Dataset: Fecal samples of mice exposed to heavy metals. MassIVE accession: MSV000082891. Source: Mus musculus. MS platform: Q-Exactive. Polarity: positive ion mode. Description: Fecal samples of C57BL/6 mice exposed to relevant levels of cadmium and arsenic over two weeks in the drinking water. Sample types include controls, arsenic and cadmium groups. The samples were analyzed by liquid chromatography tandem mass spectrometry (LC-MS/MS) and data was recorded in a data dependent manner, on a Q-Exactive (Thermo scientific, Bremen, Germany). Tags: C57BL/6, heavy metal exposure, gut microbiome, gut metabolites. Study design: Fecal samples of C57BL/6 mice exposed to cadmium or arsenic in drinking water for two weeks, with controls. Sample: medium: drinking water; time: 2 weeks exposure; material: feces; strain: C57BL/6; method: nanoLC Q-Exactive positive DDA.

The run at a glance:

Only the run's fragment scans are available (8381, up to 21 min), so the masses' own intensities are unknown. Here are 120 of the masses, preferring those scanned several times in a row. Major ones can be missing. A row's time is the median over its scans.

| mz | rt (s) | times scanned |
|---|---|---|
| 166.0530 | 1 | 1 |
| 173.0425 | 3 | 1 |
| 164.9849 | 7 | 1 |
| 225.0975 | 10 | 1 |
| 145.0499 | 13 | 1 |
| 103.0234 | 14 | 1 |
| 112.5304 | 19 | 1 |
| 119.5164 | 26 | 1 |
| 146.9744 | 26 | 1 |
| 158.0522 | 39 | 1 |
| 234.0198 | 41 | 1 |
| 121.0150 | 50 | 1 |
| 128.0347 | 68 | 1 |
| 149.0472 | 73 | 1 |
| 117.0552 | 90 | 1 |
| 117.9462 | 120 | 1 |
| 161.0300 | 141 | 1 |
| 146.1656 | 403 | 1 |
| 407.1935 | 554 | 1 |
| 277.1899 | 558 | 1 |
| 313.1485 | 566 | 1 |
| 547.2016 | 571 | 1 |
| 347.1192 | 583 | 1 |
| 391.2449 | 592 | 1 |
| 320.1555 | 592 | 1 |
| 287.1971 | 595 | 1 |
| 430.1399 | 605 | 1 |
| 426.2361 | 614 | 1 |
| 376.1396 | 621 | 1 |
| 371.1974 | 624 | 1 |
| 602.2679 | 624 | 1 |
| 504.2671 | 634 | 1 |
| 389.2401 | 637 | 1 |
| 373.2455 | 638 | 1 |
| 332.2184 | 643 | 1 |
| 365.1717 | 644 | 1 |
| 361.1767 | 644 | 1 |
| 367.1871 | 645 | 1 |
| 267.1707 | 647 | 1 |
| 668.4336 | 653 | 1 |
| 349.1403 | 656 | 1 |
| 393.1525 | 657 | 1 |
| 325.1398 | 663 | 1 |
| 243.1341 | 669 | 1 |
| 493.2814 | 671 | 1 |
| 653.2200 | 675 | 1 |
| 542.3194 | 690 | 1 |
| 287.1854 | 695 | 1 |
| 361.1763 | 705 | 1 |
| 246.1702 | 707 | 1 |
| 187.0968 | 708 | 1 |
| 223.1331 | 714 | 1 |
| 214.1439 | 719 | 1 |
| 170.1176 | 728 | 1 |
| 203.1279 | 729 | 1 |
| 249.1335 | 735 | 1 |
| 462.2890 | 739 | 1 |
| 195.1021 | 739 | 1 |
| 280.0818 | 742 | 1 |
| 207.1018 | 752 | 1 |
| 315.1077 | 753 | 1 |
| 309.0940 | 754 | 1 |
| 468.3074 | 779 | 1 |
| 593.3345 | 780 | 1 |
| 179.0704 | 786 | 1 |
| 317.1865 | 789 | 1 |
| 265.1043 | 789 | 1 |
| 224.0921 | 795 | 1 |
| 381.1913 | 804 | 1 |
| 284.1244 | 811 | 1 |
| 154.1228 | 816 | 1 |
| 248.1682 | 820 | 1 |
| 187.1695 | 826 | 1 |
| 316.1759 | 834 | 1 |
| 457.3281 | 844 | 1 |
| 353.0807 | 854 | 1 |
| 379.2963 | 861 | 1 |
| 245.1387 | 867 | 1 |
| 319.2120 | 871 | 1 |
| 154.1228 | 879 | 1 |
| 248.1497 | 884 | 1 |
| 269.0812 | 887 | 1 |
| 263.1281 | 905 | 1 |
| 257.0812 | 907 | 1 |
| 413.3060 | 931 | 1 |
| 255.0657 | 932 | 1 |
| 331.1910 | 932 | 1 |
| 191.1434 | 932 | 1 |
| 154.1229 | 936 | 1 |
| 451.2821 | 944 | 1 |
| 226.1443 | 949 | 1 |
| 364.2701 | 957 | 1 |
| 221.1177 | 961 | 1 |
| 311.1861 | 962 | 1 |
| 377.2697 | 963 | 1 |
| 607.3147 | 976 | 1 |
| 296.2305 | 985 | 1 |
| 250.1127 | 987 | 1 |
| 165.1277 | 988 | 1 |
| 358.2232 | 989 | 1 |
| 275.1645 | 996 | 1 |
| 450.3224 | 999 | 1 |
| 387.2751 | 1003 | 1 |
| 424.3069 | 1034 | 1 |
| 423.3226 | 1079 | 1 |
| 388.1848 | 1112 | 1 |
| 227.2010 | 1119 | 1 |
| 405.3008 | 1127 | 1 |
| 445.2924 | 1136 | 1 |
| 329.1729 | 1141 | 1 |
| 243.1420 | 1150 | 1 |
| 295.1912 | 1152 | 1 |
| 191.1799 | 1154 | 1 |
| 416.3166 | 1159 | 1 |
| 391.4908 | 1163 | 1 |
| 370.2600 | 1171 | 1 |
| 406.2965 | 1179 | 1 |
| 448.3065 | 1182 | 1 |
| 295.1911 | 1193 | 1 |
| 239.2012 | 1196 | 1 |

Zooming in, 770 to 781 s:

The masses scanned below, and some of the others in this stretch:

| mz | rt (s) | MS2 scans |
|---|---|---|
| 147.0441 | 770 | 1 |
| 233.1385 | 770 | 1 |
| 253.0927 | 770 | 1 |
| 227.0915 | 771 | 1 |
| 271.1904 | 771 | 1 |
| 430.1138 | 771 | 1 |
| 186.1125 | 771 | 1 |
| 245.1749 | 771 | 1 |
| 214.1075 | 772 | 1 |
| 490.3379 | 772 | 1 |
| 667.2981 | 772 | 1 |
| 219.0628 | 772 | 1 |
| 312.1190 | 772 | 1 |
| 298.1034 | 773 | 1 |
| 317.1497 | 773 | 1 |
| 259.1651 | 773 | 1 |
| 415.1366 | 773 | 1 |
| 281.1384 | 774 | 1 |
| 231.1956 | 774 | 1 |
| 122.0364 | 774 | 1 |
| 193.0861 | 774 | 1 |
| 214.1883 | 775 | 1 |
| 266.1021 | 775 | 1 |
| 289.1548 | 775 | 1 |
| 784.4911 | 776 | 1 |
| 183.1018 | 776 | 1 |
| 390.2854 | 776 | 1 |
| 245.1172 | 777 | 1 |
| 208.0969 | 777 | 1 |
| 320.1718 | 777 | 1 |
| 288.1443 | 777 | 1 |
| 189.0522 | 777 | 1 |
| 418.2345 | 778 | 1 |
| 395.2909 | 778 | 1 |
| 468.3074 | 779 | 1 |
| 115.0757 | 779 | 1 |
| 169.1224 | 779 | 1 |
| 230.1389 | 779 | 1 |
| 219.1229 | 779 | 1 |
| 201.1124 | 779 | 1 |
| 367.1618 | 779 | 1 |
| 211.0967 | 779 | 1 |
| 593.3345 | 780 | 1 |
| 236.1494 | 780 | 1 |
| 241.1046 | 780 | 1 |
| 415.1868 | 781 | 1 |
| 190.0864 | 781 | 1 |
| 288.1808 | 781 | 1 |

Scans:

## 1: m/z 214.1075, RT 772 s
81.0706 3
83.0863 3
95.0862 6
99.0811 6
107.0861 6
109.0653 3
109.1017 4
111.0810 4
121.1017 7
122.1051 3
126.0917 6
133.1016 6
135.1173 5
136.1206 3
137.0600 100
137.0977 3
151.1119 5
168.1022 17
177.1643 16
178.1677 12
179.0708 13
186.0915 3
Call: Ion formula probably C10H16NO4+. This ion alone may not settle the call. Confidence 0.89.
Peak assignments: 179.0708 C10H11O3+ loss of H2O + NH3 | 168.1022 C9H14NO2+ loss of CH2O2 | 137.0600 C8H9O2+ loss of C2H7NO2 | 121.1017 C9H13+ loss of CH3NO4 | 111.0810 C7H11O+ | 107.0861 C8H11+ | 99.0811 C6H11O+ | 95.0862 C7H11+

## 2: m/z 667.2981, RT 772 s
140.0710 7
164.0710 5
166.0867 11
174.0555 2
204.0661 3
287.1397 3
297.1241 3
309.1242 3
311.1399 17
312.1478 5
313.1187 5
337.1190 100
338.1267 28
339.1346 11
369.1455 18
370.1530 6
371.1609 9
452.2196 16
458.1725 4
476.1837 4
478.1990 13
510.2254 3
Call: Likely formula C34H42N4O10 ([M+H]+, ion C34H43N4O10+). Confidence 0.70.
Peak assignments: 478.1990 C26H28N3O6+ | 458.1725 C26H24N3O5+ | 452.2196 C25H30N3O5+ | 371.1609 C20H23N2O5+ | 370.1530 C17H24NO8+ | 369.1455 C20H21N2O5+ | 339.1346 C19H19N2O4+ | 338.1267 C16H20NO7+ | 337.1190 C19H17N2O4+ | 313.1187 C17H17N2O4+ | 311.1399 C18H19N2O3+ | 166.0867 C9H12NO2+ | 164.0710 C9H10NO2+ | 140.0710 C7H10NO2+

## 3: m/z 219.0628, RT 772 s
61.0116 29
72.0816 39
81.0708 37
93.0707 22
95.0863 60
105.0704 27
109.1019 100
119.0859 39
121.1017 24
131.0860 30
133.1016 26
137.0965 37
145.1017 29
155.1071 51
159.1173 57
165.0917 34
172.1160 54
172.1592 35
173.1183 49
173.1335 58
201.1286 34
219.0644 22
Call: Low-mass fragments fit 119.0859 C9H11+, 105.0704 C8H9+, 95.0863 C7H11+, 93.0707 C7H9+, 81.0708 C6H9+.

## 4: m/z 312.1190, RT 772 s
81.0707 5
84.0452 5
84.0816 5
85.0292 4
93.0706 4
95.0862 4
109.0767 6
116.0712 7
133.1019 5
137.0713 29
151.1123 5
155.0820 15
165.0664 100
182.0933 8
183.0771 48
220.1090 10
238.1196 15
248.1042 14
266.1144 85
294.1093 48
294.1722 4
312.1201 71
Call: C13H18N3O6+ fits the precursor's mass; [M+H]+ of C13H17N3O6. Structure not assigned.
Peak assignments: 312.1201 precursor | 294.1093 C13H16N3O5+ loss of H2O | 266.1144 C12H16N3O4+ loss of CH2O2 | 248.1042 C12H14N3O3+ loss of CH2O2 + H2O | 238.1196 C11H16N3O3+ loss of C2H2O3 | 220.1090 C11H14N3O2+ loss of C2H4O4 | 183.0771 C8H11N2O3+ | 182.0933 C8H12N3O2+ | 165.0664 C8H9N2O2+ | 155.0820 C7H11N2O2+ | 151.1123 C10H15O+ | 137.0713 C7H9N2O+ | 133.1019 C10H13+ | 116.0712 C5H10NO2+ | 109.0767 C6H9N2+ | 93.0706 C7H9+ | 84.0816 C5H10N+ | 84.0452 C4H6NO+ | 81.0707 C6H9+

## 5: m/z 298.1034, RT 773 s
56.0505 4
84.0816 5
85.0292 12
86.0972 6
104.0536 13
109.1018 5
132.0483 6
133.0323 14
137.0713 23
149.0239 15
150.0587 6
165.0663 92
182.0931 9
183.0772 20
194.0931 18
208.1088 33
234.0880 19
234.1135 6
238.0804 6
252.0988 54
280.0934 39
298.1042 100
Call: Precursor loses H2O to 280.0934, CH2O2 to 252.0988, CH2O2 + H2O to 234.0880. Formula candidates: C12H16N3O6+, score 0.71. If right, neutral C12H15N3O6, [M+H]+. Under C12H16N3O6+: assigned ions: 280.0934 C12H14N3O5+, 252.0988 C11H14N3O4+, 234.0880 C11H12N3O3+, 208.1088 C10H14N3O2+, 194.0931 C9H12N3O2+, 183.0772 C8H11N2O3+, 182.0931 C8H12N3O2+, 165.0663 C8H9N2O2+, 149.0239 C8H5O3+, 137.0713 C7H9N2O+, 109.1018 C8H13+, 86.0972 C5H12N+, 85.0292 C4H5O2+, 84.0816 C5H10N+, 56.0505 C3H6N+.

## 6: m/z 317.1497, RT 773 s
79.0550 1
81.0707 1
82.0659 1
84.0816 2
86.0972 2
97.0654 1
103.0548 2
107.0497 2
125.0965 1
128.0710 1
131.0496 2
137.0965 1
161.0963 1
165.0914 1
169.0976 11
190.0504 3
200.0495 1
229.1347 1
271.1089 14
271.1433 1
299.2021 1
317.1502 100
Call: Likely formula C17H20N2O4 ([M+H]+, ion C17H21N2O4+). This scan alone may not settle the call. Confidence 0.75.
Peak assignments: 317.1502 precursor | 271.1089 C15H15N2O3+ loss of C2H6O | 229.1347 C14H17N2O+ loss of C3H4O3 | 190.0504 C10H8NO3+ | 169.0976 C8H13N2O2+ | 165.0914 C10H13O2+ | 161.0963 C11H13O+ | 137.0965 C9H13O+ | 131.0496 C9H7O+ | 128.0710 C6H10NO2+ | 125.0965 C8H13O+ | 107.0497 C7H7O+ | 103.0548 C8H7+ | 97.0654 C6H9O+ | 86.0972 C5H12N+ | 84.0816 C5H10N+ | 82.0659 C5H8N+ | 81.0707 C6H9+ | 79.0550 C6H7+

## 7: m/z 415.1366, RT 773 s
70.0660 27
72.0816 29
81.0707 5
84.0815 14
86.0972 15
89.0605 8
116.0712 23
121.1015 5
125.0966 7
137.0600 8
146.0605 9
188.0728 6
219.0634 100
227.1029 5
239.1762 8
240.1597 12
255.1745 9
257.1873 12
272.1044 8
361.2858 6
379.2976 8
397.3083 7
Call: Low-mass fragments fit 125.0966 C8H13O+, 121.1015 C9H13+, 116.0712 C5H10NO2+, 89.0605 C4H9O2+, 86.0972 C5H12N+, 84.0815 C5H10N+, 81.0707 C6H9+, 72.0816 C4H10N+, 70.0660 C4H8N+. Often a marker: 86.0972 (leucine or isoleucine immonium), 70.0660 (proline immonium); isomers are possible.

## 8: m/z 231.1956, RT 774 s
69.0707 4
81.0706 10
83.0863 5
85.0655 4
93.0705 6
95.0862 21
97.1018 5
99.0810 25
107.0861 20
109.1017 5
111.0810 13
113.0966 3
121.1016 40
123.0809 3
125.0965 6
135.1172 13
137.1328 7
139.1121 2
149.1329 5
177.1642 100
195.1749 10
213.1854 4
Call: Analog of 12-Hydroxy lauric acid (O=C(O)CCCCCCCCCCCO); mass difference +14.0157, +CH2. 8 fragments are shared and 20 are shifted. So [M+H]+ of C13H26O3. Suggests one more CH2 (methylated form or homolog). Treat the relationship as a lead only.
Peak assignments: 213.1854 C13H25O2+ loss of H2O | 195.1749 C13H23O+ loss of 2 H2O | 177.1642 C13H21+ loss of 3 H2O | 149.1329 C11H17+ | 137.1328 C10H17+ | 135.1172 C10H15+ | 125.0965 C8H13O+ | 121.1016 C9H13+ | 113.0966 C7H13O+ | 111.0810 C7H11O+ | 109.1017 C8H13+ | 107.0861 C8H11+ | 99.0810 C6H11O+ | 97.1018 C7H13+ | 95.0862 C7H11+ | 93.0705 C7H9+ | 85.0655 C5H9O+ | 83.0863 C6H11+ | 81.0706 C6H9+ | 69.0707 C5H9+

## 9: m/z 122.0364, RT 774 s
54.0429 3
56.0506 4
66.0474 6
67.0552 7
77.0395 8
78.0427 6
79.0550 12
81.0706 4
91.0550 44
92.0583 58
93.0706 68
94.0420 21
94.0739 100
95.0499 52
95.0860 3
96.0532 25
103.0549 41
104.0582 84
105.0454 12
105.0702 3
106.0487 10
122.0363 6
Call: Precursor loses CO to 94.0420. Low-mass fragments fit 77.0395 C6H5+, 67.0552 C5H7+.

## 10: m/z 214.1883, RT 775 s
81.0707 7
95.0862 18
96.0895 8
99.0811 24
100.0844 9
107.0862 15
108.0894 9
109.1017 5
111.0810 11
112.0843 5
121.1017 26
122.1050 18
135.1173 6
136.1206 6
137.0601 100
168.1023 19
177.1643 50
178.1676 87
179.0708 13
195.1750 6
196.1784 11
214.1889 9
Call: Ion formula probably C13H25O2+. What was isolated is the M+1 isotope of that ion.

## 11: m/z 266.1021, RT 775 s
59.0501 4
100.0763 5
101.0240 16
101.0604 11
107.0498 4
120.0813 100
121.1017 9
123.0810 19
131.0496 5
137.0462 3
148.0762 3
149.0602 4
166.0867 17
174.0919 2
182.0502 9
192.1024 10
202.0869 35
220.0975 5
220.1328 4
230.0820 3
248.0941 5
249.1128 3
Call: [M+H]+ of C13H15NO5; best candidate, uncertain: N-succinyl-phenylalanine, O=C(O)CCC(=O)NC(Cc1ccccc1)C(=O)O. Confidence 0.61. Class: Carboxylic acids and derivatives.
Ranked candidates for C13H15NO5 [M+H]+: N-succinyl-phenylalanine, O=C(O)CCC(=O)NC(Cc1ccccc1)C(=O)O: 61% | something else: 39%
Peak assignments: 248.0941 C13H14NO4+ loss of H2O | 220.0975 C12H14NO3+ loss of CH2O2 | 202.0869 C12H12NO2+ loss of CH2O2 + H2O | 192.1024 C11H14NO2+ loss of C2H2O3 | 166.0867 C9H12NO2+ | 131.0496 C9H7O+ | 123.0810 C8H11O+ | 121.1017 C9H13+ | 120.0813 C8H10N+ | 101.0604 C5H9O2+ | 101.0240 C4H5O3+ | 100.0763 C5H10NO+

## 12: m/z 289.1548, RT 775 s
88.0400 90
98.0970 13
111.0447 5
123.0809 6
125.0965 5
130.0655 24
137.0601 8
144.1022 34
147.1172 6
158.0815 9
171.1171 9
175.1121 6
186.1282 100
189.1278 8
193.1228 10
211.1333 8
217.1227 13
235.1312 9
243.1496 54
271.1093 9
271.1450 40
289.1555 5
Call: Likely formula C16H20N2O3 ([M+H]+, ion C16H21N2O3+). Confidence 0.94.
Ranked candidates for C16H20N2O3 [M+H]+: CC(C)CC(NCC(=O)c1c[nH]c2ccccc12)C(=O)O (in silico): 17% | something else: 83%
Peak assignments: 289.1555 precursor | 271.1450 C16H19N2O2+ loss of H2O | 243.1496 C15H19N2O+ loss of CH2O2 | 217.1227 C14H17O2+ loss of C2H4N2O | 211.1333 C12H19O3+ loss of C4H2N2 | 193.1228 C12H17O2+ loss of C4H4N2O | 189.1278 C13H17O+ | 186.1282 C13H16N+ | 175.1121 C12H15O+ | 171.1171 C13H15+ | 158.0815 C7H12NO3+ | 147.1172 C11H15+ | 144.1022 C7H14NO2+ | 137.0601 C8H9O2+ | 130.0655 C9H8N+ | 125.0965 C8H13O+ | 123.0809 C8H11O+ | 111.0447 C6H7O2+ | 98.0970 C6H12N+ | 88.0400 C3H6NO2+

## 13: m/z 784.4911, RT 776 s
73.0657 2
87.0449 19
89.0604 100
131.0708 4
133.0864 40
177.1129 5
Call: Likely HO-PEG17-OH, OCCOCCOCCOCCOCCOCCOCCOCCOCCOCCOCCOCCOCCOCCOCCOCCOCCO (C34H70O18, [M+NH4]+). Confidence 0.87. Class: Organooxygen compounds.
Ranked candidates for C34H70O18 [M+NH4]+: HO-PEG17-OH, OCCOCCOCCOCCOCCOCCOCCOCCOCCOCCOCCOCCOCCOCCOCCOCCOCCO: 87% | something else: 13%
Peak assignments: 177.1129 C8H17O4+ (piece *CCOCCOCCOCCO) | 133.0864 C6H13O3+ (piece *CCOCCOCCO) | 89.0604 C4H9O2+ (piece *CCOCCO) | 87.0449 C4H7O2+

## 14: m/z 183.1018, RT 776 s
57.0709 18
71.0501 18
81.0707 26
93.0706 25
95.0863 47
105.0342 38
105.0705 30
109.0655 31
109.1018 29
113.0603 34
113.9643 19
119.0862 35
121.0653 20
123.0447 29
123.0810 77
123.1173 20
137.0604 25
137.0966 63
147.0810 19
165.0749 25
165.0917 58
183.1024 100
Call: The ion is C10H15O3+. Confidence 1.00.
Peak assignments: 183.1024 precursor | 165.0917 C10H13O2+ loss of H2O | 147.0810 C10H11O+ loss of 2 H2O | 137.0966 C9H13O+ loss of CH2O2 | 137.0604 C8H9O2+ loss of C2H6O | 123.0810 C8H11O+ loss of C2H4O2 | 123.0447 C7H7O2+ loss of C3H8O | 121.0653 C8H9O+ loss of C2H6O2 | 119.0862 C9H11+ loss of CH2O2 + H2O | 113.0603 C6H9O2+ loss of C4H6O | 109.1018 C8H13+ loss of C2H2O3 | 109.0655 C7H9O+ loss of C3H6O2 | 105.0705 C8H9+ loss of C2H6O3 | 105.0342 C7H5O+ | 95.0863 C7H11+ loss of C3H4O3 | 93.0706 C7H9+ loss of C3H6O3 | 81.0707 C6H9+ | 71.0501 C4H7O+ | 57.0709 C4H9+

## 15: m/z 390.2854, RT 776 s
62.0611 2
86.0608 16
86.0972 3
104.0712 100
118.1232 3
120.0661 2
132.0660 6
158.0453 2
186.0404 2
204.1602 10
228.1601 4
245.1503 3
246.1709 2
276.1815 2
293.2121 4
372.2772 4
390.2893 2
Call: Best formula C20H39NO6 as [M+H]+; not identified further.
Peak assignments: 390.2893 precursor | 293.2121 C18H29O3+ | 204.1602 C10H22NO3+ | 132.0660 C5H10NO3+ | 104.0712 C4H10NO2+ | 86.0608 C4H8NO+

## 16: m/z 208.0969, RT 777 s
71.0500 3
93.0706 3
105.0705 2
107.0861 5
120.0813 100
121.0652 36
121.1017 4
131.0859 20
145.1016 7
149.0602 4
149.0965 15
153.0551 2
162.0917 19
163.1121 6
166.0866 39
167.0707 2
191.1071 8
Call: Tentatively N-acetylphenylalanine, CC(=O)NC(Cc1ccccc1)C(=O)O or a related isomer (C11H13NO3, [M+H]+). Confidence 0.68. Class: Carboxylic acids and derivatives.
Ranked candidates for C11H13NO3 [M+H]+: N-acetylphenylalanine, CC(=O)NC(Cc1ccccc1)C(=O)O: 31% | something else: 69%
Peak assignments: 166.0866 C9H12NO2+ loss of C2H2O | 162.0917 C10H12NO+ loss of CH2O2 | 149.0965 C10H13O+ loss of CHNO2 | 149.0602 C9H9O2+ loss of C2H5NO | 131.0859 C10H11+ loss of CH3NO3 | 121.0652 C8H9O+ loss of C3H5NO2 | 120.0813 C8H10N+ loss of C3H4O3 | 107.0861 C8H11+

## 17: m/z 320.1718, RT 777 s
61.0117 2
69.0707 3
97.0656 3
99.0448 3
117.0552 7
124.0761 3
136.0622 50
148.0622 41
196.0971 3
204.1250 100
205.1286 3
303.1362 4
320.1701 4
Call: Likely formula C15H21N5O3 ([M+H]+, ion C15H22N5O3+). Confidence 0.98.
Peak assignments: 320.1701 precursor | 204.1250 C10H14N5+ | 148.0622 C6H6N5+ | 136.0622 C5H6N5+ | 117.0552 C5H9O3+

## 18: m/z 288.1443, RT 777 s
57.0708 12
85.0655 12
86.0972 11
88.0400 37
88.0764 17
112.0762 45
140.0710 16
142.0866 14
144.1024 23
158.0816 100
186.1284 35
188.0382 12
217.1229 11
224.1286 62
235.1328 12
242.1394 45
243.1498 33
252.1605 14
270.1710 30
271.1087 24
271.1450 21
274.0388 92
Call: Likely formula C13H21NO6 ([M+H]+, ion C13H22NO6+). Confidence 0.79. Class: Carboxylic acids and derivatives.
Ranked candidates for C13H21NO6 [M+H]+: 3-morpholin-4-yl-4-oxo-4-(oxolan-2-ylmethoxy)butanoic acid, O=C(O)CC(C(=O)OCC1CCCO1)N1CCOCC1: 43% | something else: 57%
Peak assignments: 242.1394 C12H20NO4+ loss of CH2O2 | 224.1286 C12H18NO3+ loss of CH2O2 + H2O | 158.0816 C7H12NO3+ | 144.1024 C7H14NO2+ | 142.0866 C7H12NO2+ | 140.0710 C7H10NO2+ | 112.0762 C6H10NO+ | 88.0764 C4H10NO+ | 88.0400 C3H6NO2+ | 86.0972 C5H12N+ | 85.0655 C5H9O+ | 57.0708 C4H9+

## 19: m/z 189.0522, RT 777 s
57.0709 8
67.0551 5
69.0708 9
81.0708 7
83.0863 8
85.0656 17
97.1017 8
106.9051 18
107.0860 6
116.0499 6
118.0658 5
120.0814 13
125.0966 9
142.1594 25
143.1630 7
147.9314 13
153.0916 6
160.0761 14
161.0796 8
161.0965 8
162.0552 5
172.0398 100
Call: Low-mass fragments fit 116.0499 C8H6N+, 85.0656 C5H9O+, 81.0708 C6H9+, 69.0708 C5H9+.

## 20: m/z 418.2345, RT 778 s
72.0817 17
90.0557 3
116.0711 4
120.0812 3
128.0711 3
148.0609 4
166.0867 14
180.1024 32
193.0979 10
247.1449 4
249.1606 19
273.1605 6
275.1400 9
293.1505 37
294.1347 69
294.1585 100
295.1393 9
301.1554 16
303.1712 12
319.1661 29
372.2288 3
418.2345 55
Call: Formula only (level 4): C22H31N3O5, [M+H]+.
Peak assignments: 418.2345 precursor | 319.1661 C17H23N2O4+ loss of C5H9NO | 303.1712 C17H23N2O3+ | 301.1554 C17H21N2O3+ | 294.1585 C15H22N2O4+• | 294.1347 C15H20NO5+ | 293.1505 C15H21N2O4+ | 275.1400 C15H19N2O3+ | 273.1605 C16H21N2O2+ | 249.1606 C14H21N2O2+ | 193.0979 C10H13N2O2+ | 180.1024 C10H14NO2+ | 166.0867 C9H12NO2+ | 116.0711 C5H10NO2+ | 72.0817 C4H10N+

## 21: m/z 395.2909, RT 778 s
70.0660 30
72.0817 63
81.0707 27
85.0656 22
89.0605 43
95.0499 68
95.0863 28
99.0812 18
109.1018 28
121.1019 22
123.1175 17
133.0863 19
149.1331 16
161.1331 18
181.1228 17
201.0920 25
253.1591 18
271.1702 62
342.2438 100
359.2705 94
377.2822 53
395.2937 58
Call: Likely formula C22H38N2O4 ([M+H]+, ion C22H39N2O4+). This scan alone may not settle the call. Confidence 0.77.
Peak assignments: 395.2937 precursor | 377.2822 C22H37N2O3+ loss of H2O | 359.2705 C22H35N2O2+ loss of 2 H2O | 342.2438 C22H32NO2+ loss of 2 H2O + NH3 | 201.0920 C13H13O2+ | 181.1228 C11H17O2+ | 161.1331 C12H17+ | 149.1331 C11H17+ | 123.1175 C9H15+ | 121.1019 C9H13+ | 109.1018 C8H13+ | 99.0812 C6H11O+ | 95.0863 C7H11+ | 95.0499 C6H7O+ | 85.0656 C5H9O+ | 81.0707 C6H9+ | 72.0817 C4H10N+ | 70.0660 C4H8N+

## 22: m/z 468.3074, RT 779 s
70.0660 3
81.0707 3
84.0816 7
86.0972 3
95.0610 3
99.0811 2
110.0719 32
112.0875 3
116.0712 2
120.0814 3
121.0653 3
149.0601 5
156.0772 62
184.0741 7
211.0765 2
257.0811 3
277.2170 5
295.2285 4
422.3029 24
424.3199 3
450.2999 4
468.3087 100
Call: Likely formula C24H41N3O6 ([M+H]+, ion C24H42N3O6+). Confidence 0.70.
Peak assignments: 468.3087 precursor | 450.2999 C24H40N3O5+ loss of H2O | 424.3199 C23H42N3O4+ loss of CO2 | 422.3029 C23H40N3O4+ loss of CH2O2 | 295.2285 C18H31O3+ | 277.2170 C18H29O2+ | 211.0765 C14H11O2+ | 156.0772 C6H10N3O2+ | 149.0601 C9H9O2+ | 121.0653 C8H9O+ | 120.0814 C8H10N+ | 112.0875 C5H10N3+ | 110.0719 C5H8N3+ | 95.0610 C5H7N2+ | 86.0972 C5H12N+ | 84.0816 C5H10N+ | 81.0707 C6H9+ | 70.0660 C4H8N+

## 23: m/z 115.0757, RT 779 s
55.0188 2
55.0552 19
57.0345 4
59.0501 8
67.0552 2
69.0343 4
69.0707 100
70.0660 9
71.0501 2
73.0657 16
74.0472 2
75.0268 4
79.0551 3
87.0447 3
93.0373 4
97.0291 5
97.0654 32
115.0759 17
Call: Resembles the [M+H]+ spectrum of Mevalolactone (CC1(O)CCOC(=O)C1, m/z 131.0703); the precursor differs by -O. (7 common, 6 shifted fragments) So [M+H]+ of C6H10O2. Reads as one oxygen fewer (a deoxy form). The formula is firmer than the structure.
Peak assignments: 115.0759 precursor | 97.0654 C6H9O+ loss of H2O | 87.0447 C4H7O2+ loss of C2H4 | 79.0551 C6H7+ loss of 2 H2O | 73.0657 C4H9O+ loss of C2H2O | 71.0501 C4H7O+ loss of C2H4O | 69.0707 C5H9+ loss of CH2O2 | 69.0343 C4H5O+ loss of C2H6O | 67.0552 C5H7+ loss of CH4O2 | 59.0501 C3H7O+ loss of C3H4O | 55.0552 C4H7+ loss of C2H4O2

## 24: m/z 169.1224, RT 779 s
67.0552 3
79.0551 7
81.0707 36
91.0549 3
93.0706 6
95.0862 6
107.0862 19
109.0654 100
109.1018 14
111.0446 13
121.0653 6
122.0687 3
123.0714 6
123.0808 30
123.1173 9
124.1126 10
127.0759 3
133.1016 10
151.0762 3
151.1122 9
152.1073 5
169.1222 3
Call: The ion is C10H17O2+. Confidence 1.00.
Peak assignments: 169.1222 precursor | 151.1122 C10H15O+ loss of H2O | 133.1016 C10H13+ loss of 2 H2O | 123.1173 C9H15+ loss of CH2O2 | 123.0808 C8H11O+ loss of C2H6O | 121.0653 C8H9O+ | 111.0446 C6H7O2+ loss of C4H10 | 109.1018 C8H13+ loss of C2H4O2 | 109.0654 C7H9O+ loss of C3H8O | 107.0862 C8H11+ loss of C2H6O2 | 95.0862 C7H11+ loss of C3H6O2 | 93.0706 C7H9+ loss of C3H8O2 | 81.0707 C6H9+ loss of C4H8O2 | 79.0551 C6H7+ loss of C4H10O2

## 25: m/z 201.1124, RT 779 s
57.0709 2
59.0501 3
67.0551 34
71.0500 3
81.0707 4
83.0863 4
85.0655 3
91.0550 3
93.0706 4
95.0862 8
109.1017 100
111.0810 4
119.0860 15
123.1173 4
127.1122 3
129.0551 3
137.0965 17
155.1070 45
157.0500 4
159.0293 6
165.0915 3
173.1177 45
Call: The ion is C10H17O4+. Possibly formed in the source. Confidence 1.00.
Peak assignments: 173.1177 C9H17O3+ loss of CO | 157.0500 C7H9O4+ loss of C3H8 | 155.1070 C9H15O2+ loss of CH2O2 | 137.0965 C9H13O+ loss of CH2O2 + H2O | 119.0860 C9H11+ | 109.1017 C8H13+ loss of C2H4O4 | 95.0862 C7H11+ | 83.0863 C6H11+ | 81.0707 C6H9+ | 67.0551 C5H7+

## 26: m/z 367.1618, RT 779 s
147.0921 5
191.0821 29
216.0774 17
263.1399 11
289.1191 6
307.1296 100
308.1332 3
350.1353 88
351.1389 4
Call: Likely formula C16H19N3O6 ([M+NH4]+, ion C16H23N4O6+). Confidence 0.76.
Peak assignments: 350.1353 C16H20N3O6+ loss of NH3 | 307.1296 C15H19N2O5+ loss of CH4N2O | 289.1191 C15H17N2O4+ loss of CH6N2O2 | 263.1399 C14H19N2O3+ | 216.0774 C11H10N3O2+ | 191.0821 C10H11N2O2+ | 147.0921 C9H11N2+

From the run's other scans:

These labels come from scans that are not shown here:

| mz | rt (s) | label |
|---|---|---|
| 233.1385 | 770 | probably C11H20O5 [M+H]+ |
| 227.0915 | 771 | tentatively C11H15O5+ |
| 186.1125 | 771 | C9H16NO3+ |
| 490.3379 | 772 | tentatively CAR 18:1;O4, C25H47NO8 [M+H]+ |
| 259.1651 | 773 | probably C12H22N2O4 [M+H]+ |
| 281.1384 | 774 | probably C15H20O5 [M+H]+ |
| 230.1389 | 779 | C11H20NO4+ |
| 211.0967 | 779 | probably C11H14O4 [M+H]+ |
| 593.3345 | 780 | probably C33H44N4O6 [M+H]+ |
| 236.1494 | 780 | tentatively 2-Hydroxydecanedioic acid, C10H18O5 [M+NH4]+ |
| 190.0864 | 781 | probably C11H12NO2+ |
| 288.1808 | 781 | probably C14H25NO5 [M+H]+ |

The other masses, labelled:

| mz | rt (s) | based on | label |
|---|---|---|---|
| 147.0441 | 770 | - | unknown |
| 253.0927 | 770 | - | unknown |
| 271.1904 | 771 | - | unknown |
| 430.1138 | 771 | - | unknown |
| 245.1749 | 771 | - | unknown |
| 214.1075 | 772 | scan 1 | tentatively C10H16NO4+ |
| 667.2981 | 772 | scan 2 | probably C34H42N4O10 [M+H]+ |
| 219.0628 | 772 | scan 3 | unknown |
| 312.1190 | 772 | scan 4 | probably C13H17N3O6 [M+H]+ |
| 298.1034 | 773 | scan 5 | unknown |
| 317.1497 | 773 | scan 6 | probably C17H20N2O4 [M+H]+ |
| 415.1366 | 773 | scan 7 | unknown |
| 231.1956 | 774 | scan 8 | probably C13H26O3 [M+H]+ |
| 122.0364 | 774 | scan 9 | unknown |
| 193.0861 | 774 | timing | probably [M+H-H2O]+ of the molecule that gives 211.0967 (C11H14O4) |
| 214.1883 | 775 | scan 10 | perhaps an isotope peak of C13H25O2+ |
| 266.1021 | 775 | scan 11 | tentatively N-succinyl-phenylalanine, C13H15NO5 [M+H]+ |
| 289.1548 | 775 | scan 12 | probably C16H20N2O3 [M+H]+ |
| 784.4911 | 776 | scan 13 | likely HO-PEG17-OH, C34H70O18 [M+NH4]+, usually a lab contaminant |
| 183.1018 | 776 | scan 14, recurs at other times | C10H15O3+ (perhaps background, or a peak's tail) |
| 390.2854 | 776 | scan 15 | probably C20H39NO6 [M+H]+ |
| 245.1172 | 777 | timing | probably [M+H-2H2O]+ of the molecule that gives 281.1384 (C15H20O5) |
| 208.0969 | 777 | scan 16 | tentatively N-acetylphenylalanine or an isomer, C11H13NO3 [M+H]+ |
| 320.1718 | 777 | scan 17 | probably C15H21N5O3 [M+H]+ |
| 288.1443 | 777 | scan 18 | probably C13H21NO6 [M+H]+ |
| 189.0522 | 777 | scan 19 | unknown |
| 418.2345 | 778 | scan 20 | probably C22H31N3O5 [M+H]+ |
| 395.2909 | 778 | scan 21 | probably C22H38N2O4 [M+H]+ |
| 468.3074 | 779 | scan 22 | probably C24H41N3O6 [M+H]+ |
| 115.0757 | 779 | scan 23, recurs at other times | probably C6H10O2 [M+H]+ (perhaps background, or a peak's tail) |
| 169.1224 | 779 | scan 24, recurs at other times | C10H17O2+ (perhaps background, or a peak's tail) |
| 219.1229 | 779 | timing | probably [M+H]+ of the molecule that gives 236.1494 (tentatively 2-Hydroxydecanedioic acid) |
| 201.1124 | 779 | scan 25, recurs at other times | C10H17O4+ (perhaps background, or a peak's tail) |
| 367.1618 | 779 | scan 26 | probably C16H19N3O6 [M+NH4]+ |
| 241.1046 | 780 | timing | probably [M+Na]+ of the molecule that gives 236.1494 (tentatively 2-Hydroxydecanedioic acid) |
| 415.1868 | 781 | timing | probably [2M+H]+ of the molecule that gives 208.0969 (tentatively N-acetylphenylalanine or an isomer) |

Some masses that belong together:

- At 774 s, 2 masses probably come from one molecule, C15H20O5: 281.1384 [M+H]+ and 245.1172 [M+H-2H2O]+.
- At 777 s, 2 masses probably come from one molecule, tentatively N-acetylphenylalanine or an isomer (C11H13NO3): 208.0969 [M+H]+ and 415.1868 [2M+H]+.
- At 779 s, 2 masses probably come from one molecule, C11H14O4: 211.0967 [M+H]+ and 193.0861 [M+H-H2O]+.
- At 780 s, 3 masses probably come from one molecule, tentatively 2-Hydroxydecanedioic acid (C10H18O5): 236.1494 [M+NH4]+, 219.1229 [M+H]+ and 241.1046 [M+Na]+.